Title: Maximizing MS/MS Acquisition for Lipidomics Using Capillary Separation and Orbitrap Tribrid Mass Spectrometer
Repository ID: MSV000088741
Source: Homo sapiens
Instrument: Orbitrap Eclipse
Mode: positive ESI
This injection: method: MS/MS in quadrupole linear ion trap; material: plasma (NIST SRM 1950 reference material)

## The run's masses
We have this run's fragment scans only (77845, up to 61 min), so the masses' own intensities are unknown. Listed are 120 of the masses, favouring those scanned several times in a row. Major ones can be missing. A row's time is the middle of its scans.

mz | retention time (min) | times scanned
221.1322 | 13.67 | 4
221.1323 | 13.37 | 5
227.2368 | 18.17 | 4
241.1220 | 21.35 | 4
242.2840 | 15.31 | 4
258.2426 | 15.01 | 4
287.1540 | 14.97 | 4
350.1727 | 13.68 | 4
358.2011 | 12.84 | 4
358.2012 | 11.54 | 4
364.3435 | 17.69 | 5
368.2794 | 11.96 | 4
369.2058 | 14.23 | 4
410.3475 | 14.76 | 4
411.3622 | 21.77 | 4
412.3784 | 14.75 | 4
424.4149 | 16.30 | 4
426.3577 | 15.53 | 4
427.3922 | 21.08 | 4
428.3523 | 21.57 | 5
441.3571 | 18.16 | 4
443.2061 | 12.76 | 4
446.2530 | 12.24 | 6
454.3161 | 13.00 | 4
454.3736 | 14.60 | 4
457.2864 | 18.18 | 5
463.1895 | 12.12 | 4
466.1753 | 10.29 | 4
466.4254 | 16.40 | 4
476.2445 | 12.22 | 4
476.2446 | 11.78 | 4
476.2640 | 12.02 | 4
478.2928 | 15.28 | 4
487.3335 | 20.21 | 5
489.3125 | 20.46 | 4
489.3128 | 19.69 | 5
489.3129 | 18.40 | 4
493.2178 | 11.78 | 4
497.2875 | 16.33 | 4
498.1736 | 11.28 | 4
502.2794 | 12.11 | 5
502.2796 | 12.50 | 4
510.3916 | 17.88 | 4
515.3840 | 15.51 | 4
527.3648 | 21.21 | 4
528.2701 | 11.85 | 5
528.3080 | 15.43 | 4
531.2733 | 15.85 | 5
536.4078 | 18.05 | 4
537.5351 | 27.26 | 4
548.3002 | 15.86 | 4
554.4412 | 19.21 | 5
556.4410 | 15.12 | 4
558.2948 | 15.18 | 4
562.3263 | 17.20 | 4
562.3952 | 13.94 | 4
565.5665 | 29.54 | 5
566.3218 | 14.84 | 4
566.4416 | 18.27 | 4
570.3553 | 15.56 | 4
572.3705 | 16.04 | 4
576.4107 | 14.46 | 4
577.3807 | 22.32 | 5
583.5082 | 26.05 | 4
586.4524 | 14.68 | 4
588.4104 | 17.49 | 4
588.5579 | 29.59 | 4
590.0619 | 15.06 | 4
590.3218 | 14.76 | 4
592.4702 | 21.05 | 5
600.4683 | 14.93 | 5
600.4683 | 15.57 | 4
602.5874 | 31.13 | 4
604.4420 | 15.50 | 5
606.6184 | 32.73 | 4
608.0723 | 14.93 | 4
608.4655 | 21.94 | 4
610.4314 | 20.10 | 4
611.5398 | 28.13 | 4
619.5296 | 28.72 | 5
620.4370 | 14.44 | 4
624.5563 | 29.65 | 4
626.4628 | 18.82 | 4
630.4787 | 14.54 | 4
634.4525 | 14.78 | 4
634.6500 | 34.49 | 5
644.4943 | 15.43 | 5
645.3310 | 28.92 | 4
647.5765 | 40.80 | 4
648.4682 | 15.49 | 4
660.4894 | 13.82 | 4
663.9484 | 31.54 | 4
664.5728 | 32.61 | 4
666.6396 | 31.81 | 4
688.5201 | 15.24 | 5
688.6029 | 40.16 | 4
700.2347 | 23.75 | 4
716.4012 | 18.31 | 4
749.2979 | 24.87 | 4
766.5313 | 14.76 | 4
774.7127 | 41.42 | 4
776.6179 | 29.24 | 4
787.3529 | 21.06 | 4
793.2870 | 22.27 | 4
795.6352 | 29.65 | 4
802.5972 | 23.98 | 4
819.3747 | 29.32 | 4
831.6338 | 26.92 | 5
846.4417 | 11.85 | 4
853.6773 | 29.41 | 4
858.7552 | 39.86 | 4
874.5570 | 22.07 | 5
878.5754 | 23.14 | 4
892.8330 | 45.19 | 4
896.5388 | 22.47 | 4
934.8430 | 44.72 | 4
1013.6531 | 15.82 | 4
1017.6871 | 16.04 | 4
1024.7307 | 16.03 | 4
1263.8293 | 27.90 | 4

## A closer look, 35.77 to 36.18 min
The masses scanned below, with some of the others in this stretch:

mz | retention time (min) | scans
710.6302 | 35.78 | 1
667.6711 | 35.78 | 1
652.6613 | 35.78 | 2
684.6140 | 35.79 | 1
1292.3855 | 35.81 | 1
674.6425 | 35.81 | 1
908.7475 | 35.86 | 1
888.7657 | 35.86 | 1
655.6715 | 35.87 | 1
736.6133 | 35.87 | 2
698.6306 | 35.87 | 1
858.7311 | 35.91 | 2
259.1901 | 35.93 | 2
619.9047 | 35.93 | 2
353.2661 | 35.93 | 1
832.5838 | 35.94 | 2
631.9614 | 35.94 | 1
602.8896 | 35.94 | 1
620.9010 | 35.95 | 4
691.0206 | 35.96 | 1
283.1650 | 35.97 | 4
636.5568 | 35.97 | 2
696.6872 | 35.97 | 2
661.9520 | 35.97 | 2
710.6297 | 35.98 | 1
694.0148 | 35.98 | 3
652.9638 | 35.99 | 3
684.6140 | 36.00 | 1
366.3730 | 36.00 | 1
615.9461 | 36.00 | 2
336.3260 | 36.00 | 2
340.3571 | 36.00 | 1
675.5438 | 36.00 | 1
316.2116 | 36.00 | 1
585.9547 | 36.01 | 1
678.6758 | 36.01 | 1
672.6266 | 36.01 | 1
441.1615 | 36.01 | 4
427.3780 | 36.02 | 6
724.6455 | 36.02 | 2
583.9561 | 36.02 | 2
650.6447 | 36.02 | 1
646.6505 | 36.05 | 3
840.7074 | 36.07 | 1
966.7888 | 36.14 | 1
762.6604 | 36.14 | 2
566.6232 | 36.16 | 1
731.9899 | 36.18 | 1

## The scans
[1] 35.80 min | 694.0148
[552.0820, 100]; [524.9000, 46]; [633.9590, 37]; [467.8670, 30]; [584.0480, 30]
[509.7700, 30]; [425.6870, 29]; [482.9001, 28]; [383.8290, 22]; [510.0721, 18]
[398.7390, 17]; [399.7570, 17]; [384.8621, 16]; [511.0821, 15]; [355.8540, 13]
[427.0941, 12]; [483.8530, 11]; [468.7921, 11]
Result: Likely inorganic or metal-containing ion.

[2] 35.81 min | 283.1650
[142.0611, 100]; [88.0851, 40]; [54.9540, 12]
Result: Ion formula probably C14H23N2O4+. A better scan would help confirm this.
Candidates for C7H11NO2 [2M+H]+, with the chance of each:
  1-morpholin-4-ylprop-2-en-1-one, C=CC(=O)N1CCOCC1 0.24
  none of these 0.76

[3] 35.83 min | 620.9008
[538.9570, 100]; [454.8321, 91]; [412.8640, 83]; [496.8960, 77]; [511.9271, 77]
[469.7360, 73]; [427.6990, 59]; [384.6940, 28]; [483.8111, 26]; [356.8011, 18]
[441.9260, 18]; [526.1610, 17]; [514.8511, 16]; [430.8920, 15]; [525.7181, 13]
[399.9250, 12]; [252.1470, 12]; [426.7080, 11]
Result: Likely inorganic or metal-containing ion.

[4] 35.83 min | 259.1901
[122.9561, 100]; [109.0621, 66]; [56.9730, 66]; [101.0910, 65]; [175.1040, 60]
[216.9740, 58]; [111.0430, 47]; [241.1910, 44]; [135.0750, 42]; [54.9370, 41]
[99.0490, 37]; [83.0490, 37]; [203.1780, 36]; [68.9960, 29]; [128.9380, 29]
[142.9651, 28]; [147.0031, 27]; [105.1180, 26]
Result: Ion formula probably C14H27O4+. Some main peaks are unassigned, so the spectrum may be mixed.

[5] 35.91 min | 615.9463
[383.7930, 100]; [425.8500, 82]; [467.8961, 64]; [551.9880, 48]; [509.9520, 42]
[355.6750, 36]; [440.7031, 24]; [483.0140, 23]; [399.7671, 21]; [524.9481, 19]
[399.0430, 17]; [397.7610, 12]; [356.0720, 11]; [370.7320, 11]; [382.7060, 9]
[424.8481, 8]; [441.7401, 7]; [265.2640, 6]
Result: Likely inorganic or metal-containing ion.

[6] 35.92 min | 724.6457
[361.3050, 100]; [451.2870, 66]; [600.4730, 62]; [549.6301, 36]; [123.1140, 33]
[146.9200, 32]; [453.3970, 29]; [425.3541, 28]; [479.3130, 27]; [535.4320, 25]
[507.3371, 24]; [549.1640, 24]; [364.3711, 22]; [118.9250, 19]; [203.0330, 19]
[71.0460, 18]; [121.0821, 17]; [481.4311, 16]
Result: Ion formula probably C44H86NO6+. Some main peaks are unassigned, so the spectrum may be mixed.

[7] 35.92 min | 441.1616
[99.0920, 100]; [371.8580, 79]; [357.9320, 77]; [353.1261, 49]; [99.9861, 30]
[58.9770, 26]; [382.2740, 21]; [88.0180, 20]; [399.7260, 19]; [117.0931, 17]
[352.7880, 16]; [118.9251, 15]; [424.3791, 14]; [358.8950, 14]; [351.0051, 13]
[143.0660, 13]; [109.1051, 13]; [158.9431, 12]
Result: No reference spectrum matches. No confident formula.

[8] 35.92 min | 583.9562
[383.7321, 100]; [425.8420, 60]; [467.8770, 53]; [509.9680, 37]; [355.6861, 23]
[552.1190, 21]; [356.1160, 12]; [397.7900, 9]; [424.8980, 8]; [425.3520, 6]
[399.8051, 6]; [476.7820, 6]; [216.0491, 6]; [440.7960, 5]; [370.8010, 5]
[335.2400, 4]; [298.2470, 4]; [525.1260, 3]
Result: Likely inorganic or metal-containing ion.

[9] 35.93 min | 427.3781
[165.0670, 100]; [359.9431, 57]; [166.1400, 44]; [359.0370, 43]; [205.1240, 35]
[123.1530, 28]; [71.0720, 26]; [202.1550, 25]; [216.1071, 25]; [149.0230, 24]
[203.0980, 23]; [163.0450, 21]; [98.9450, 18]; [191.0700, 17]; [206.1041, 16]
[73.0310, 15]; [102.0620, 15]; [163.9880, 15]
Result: Ion formula probably C26H51O4+. Some main peaks are unassigned, so the spectrum may be mixed.

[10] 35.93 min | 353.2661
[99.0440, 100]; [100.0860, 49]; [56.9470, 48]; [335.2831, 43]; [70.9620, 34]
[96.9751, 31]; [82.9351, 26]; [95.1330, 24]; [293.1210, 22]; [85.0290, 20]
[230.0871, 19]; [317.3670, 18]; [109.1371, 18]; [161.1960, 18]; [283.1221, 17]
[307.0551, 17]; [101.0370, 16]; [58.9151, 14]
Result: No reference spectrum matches. No confident formula.

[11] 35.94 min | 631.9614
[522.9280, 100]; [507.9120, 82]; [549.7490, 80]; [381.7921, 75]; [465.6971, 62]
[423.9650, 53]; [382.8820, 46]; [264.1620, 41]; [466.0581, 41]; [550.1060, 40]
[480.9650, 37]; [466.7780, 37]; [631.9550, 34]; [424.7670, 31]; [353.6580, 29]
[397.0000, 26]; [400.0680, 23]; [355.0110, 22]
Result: Likely inorganic or metal-containing ion.

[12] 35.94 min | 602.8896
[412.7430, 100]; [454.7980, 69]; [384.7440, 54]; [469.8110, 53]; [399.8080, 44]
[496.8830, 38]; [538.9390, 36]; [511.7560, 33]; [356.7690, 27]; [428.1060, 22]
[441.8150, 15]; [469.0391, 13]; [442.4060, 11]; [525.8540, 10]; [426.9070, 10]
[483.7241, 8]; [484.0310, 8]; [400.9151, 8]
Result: Likely inorganic or metal-containing ion.

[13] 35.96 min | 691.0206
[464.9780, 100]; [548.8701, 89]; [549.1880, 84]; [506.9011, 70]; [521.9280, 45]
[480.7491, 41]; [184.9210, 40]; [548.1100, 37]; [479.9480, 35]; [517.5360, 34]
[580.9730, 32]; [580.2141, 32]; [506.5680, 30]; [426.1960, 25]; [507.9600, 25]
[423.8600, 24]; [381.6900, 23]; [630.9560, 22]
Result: Likely inorganic or metal-containing ion.

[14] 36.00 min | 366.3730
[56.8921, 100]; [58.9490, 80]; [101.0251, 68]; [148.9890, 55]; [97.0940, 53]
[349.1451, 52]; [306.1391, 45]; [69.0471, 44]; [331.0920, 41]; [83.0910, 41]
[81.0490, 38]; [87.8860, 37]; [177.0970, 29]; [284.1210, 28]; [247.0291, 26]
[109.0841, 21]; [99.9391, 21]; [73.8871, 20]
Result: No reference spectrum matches. No confident formula.

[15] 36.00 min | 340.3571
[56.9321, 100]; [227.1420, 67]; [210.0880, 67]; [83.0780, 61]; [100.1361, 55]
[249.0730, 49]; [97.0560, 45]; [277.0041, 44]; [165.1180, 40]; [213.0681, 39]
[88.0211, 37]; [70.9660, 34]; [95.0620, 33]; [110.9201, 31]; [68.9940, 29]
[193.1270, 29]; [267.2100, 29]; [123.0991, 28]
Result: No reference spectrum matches. No confident formula.

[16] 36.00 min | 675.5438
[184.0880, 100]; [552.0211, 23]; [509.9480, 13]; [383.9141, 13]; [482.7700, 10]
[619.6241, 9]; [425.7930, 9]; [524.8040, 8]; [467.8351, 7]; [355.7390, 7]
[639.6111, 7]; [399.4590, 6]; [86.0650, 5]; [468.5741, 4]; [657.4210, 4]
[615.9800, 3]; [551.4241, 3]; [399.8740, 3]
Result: Ion formula probably C37H76N2O6P+.

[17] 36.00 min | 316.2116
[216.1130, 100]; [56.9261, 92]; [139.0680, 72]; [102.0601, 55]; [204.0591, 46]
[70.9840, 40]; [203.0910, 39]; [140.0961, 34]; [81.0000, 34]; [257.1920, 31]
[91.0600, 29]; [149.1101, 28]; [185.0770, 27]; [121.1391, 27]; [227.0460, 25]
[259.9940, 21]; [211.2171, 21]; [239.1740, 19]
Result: Ion formula probably C16H30NO5+. Some main peaks are unassigned, so the spectrum may be mixed.

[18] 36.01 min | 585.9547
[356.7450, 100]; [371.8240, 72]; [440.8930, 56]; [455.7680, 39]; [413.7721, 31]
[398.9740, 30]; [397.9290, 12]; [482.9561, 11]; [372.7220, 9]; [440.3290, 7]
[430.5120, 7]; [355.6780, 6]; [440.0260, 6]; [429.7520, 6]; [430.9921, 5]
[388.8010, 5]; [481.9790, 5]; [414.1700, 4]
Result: Likely inorganic or metal-containing ion.

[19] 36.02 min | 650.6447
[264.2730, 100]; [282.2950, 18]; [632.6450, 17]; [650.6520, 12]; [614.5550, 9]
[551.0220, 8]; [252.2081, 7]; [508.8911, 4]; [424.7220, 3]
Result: Ion formula probably C42H84NO3+. Some main peaks are unassigned, so the spectrum may be mixed.

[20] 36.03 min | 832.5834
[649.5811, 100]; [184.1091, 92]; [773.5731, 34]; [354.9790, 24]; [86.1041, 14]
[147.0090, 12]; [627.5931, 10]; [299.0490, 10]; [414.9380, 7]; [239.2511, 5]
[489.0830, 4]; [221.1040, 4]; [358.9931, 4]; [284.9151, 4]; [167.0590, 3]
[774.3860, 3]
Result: Likely formula C46H84NO8P ([M+Na]+, ion C46H84NNaO8P+). Class: Glycerophospholipids. A better scan would help confirm this.

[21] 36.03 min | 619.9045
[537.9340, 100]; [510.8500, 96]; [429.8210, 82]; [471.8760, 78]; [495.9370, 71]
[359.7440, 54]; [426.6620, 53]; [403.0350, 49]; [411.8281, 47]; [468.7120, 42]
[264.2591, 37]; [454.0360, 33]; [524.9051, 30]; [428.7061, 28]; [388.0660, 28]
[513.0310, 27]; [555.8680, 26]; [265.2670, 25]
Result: Likely inorganic or metal-containing ion.

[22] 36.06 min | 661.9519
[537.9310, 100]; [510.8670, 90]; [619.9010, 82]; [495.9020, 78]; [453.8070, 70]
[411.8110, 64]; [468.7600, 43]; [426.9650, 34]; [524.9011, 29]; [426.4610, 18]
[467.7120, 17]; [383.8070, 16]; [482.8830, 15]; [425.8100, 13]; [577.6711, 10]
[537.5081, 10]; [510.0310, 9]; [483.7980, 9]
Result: Likely inorganic or metal-containing ion.

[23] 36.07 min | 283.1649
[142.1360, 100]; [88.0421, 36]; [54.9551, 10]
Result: Ion formula probably C14H23N2O4+. A better scan would help confirm this.

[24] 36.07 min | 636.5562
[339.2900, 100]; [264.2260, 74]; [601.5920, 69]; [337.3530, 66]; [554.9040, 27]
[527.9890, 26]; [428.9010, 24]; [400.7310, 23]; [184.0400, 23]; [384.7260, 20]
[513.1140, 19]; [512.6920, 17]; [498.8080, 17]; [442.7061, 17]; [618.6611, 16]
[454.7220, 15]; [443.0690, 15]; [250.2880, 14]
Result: Ion formula probably C39H74NO5+. Some main peaks are unassigned, so the spectrum may be mixed.

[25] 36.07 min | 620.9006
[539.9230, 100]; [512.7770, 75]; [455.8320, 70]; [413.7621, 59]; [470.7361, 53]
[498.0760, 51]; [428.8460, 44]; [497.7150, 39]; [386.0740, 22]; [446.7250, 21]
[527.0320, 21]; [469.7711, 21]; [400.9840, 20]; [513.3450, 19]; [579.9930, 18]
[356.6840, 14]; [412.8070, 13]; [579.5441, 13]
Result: Likely inorganic or metal-containing ion.

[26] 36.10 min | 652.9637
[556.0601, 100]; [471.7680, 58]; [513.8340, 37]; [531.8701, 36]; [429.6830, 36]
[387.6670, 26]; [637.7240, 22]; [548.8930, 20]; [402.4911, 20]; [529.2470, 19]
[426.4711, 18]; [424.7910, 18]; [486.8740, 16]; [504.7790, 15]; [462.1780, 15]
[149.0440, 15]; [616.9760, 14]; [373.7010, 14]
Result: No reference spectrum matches. No confident formula.

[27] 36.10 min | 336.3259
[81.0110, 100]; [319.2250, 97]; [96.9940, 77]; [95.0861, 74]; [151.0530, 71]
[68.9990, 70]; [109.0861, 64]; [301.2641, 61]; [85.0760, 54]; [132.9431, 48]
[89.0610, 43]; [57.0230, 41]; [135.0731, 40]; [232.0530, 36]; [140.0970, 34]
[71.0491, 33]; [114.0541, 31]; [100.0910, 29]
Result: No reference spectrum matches. No confident formula.

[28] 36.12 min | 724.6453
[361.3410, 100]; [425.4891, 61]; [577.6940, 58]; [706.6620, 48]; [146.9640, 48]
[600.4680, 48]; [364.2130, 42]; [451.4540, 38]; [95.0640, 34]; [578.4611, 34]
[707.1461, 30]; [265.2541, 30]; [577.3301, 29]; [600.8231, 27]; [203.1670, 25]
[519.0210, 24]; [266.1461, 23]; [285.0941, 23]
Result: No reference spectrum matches. No confident formula.

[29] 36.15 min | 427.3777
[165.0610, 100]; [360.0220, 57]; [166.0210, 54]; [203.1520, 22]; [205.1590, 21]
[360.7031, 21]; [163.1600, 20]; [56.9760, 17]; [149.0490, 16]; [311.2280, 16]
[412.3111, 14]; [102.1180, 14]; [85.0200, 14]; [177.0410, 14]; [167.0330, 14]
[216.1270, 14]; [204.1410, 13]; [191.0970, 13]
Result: Ion formula C26H51O4+; adduct and structure open. A better scan would help confirm this. Some main peaks are unassigned, so the spectrum may be mixed.

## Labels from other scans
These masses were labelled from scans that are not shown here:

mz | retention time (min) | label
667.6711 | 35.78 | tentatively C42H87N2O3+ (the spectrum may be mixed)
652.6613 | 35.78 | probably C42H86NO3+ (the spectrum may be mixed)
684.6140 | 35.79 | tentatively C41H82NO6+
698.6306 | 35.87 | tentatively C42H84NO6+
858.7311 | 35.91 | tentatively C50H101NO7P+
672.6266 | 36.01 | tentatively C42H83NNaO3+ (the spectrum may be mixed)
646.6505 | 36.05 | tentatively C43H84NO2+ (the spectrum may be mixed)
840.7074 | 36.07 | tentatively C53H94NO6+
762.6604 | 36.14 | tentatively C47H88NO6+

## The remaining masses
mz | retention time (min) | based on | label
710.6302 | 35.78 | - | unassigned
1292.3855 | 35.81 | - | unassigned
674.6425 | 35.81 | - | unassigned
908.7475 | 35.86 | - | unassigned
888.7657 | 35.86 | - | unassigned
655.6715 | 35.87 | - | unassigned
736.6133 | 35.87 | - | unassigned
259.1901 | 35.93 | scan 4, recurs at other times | tentatively C14H27O4+ (the spectrum may be mixed) (perhaps background, or a peak's tail)
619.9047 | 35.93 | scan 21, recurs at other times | probably an inorganic or metal-containing ion (perhaps background, or a peak's tail)
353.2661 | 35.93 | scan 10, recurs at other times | unassigned (perhaps background, or a peak's tail)
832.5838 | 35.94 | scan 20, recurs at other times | probably C46H84NO8P [M+Na]+ (perhaps background, or a peak's tail)
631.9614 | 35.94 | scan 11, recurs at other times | probably an inorganic or metal-containing ion (perhaps background, or a peak's tail)
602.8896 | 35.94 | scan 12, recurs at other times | probably an inorganic or metal-containing ion (perhaps background, or a peak's tail)
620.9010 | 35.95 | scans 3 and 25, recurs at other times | probably an inorganic or metal-containing ion (perhaps background, or a peak's tail)
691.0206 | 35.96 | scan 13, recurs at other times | probably an inorganic or metal-containing ion (perhaps background, or a peak's tail)
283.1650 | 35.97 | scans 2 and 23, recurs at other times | tentatively C14H23N2O4+ (perhaps background, or a peak's tail)
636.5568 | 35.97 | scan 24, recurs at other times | tentatively C39H74NO5+ (the spectrum may be mixed) (perhaps background, or a peak's tail)
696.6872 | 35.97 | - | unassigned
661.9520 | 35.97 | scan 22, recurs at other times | probably an inorganic or metal-containing ion (perhaps background, or a peak's tail)
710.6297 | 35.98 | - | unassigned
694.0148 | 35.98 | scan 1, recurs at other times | probably an inorganic or metal-containing ion (perhaps background, or a peak's tail)
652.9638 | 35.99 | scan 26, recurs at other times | unassigned (perhaps background, or a peak's tail)
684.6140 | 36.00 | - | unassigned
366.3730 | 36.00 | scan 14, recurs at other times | unassigned (perhaps background, or a peak's tail)
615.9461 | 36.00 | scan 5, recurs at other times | probably an inorganic or metal-containing ion (perhaps background, or a peak's tail)
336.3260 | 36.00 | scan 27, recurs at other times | unassigned (perhaps background, or a peak's tail)
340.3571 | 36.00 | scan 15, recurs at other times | unassigned (perhaps background, or a peak's tail)
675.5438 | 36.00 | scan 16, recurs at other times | tentatively C37H76N2O6P+ (perhaps background, or a peak's tail)
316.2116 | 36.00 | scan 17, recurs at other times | tentatively C16H30NO5+ (the spectrum may be mixed) (perhaps background, or a peak's tail)
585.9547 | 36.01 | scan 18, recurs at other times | probably an inorganic or metal-containing ion (perhaps background, or a peak's tail)
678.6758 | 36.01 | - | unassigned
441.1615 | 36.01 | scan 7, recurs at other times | unassigned (perhaps background, or a peak's tail)
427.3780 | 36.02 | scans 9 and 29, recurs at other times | tentatively C26H51O4+ (the spectrum may be mixed) (perhaps background, or a peak's tail)
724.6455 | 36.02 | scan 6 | tentatively C44H86NO6+ (the spectrum may be mixed)
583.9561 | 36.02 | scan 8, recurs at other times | probably an inorganic or metal-containing ion (perhaps background, or a peak's tail)
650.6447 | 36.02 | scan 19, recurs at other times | tentatively C42H84NO3+ (the spectrum may be mixed) (perhaps background, or a peak's tail)
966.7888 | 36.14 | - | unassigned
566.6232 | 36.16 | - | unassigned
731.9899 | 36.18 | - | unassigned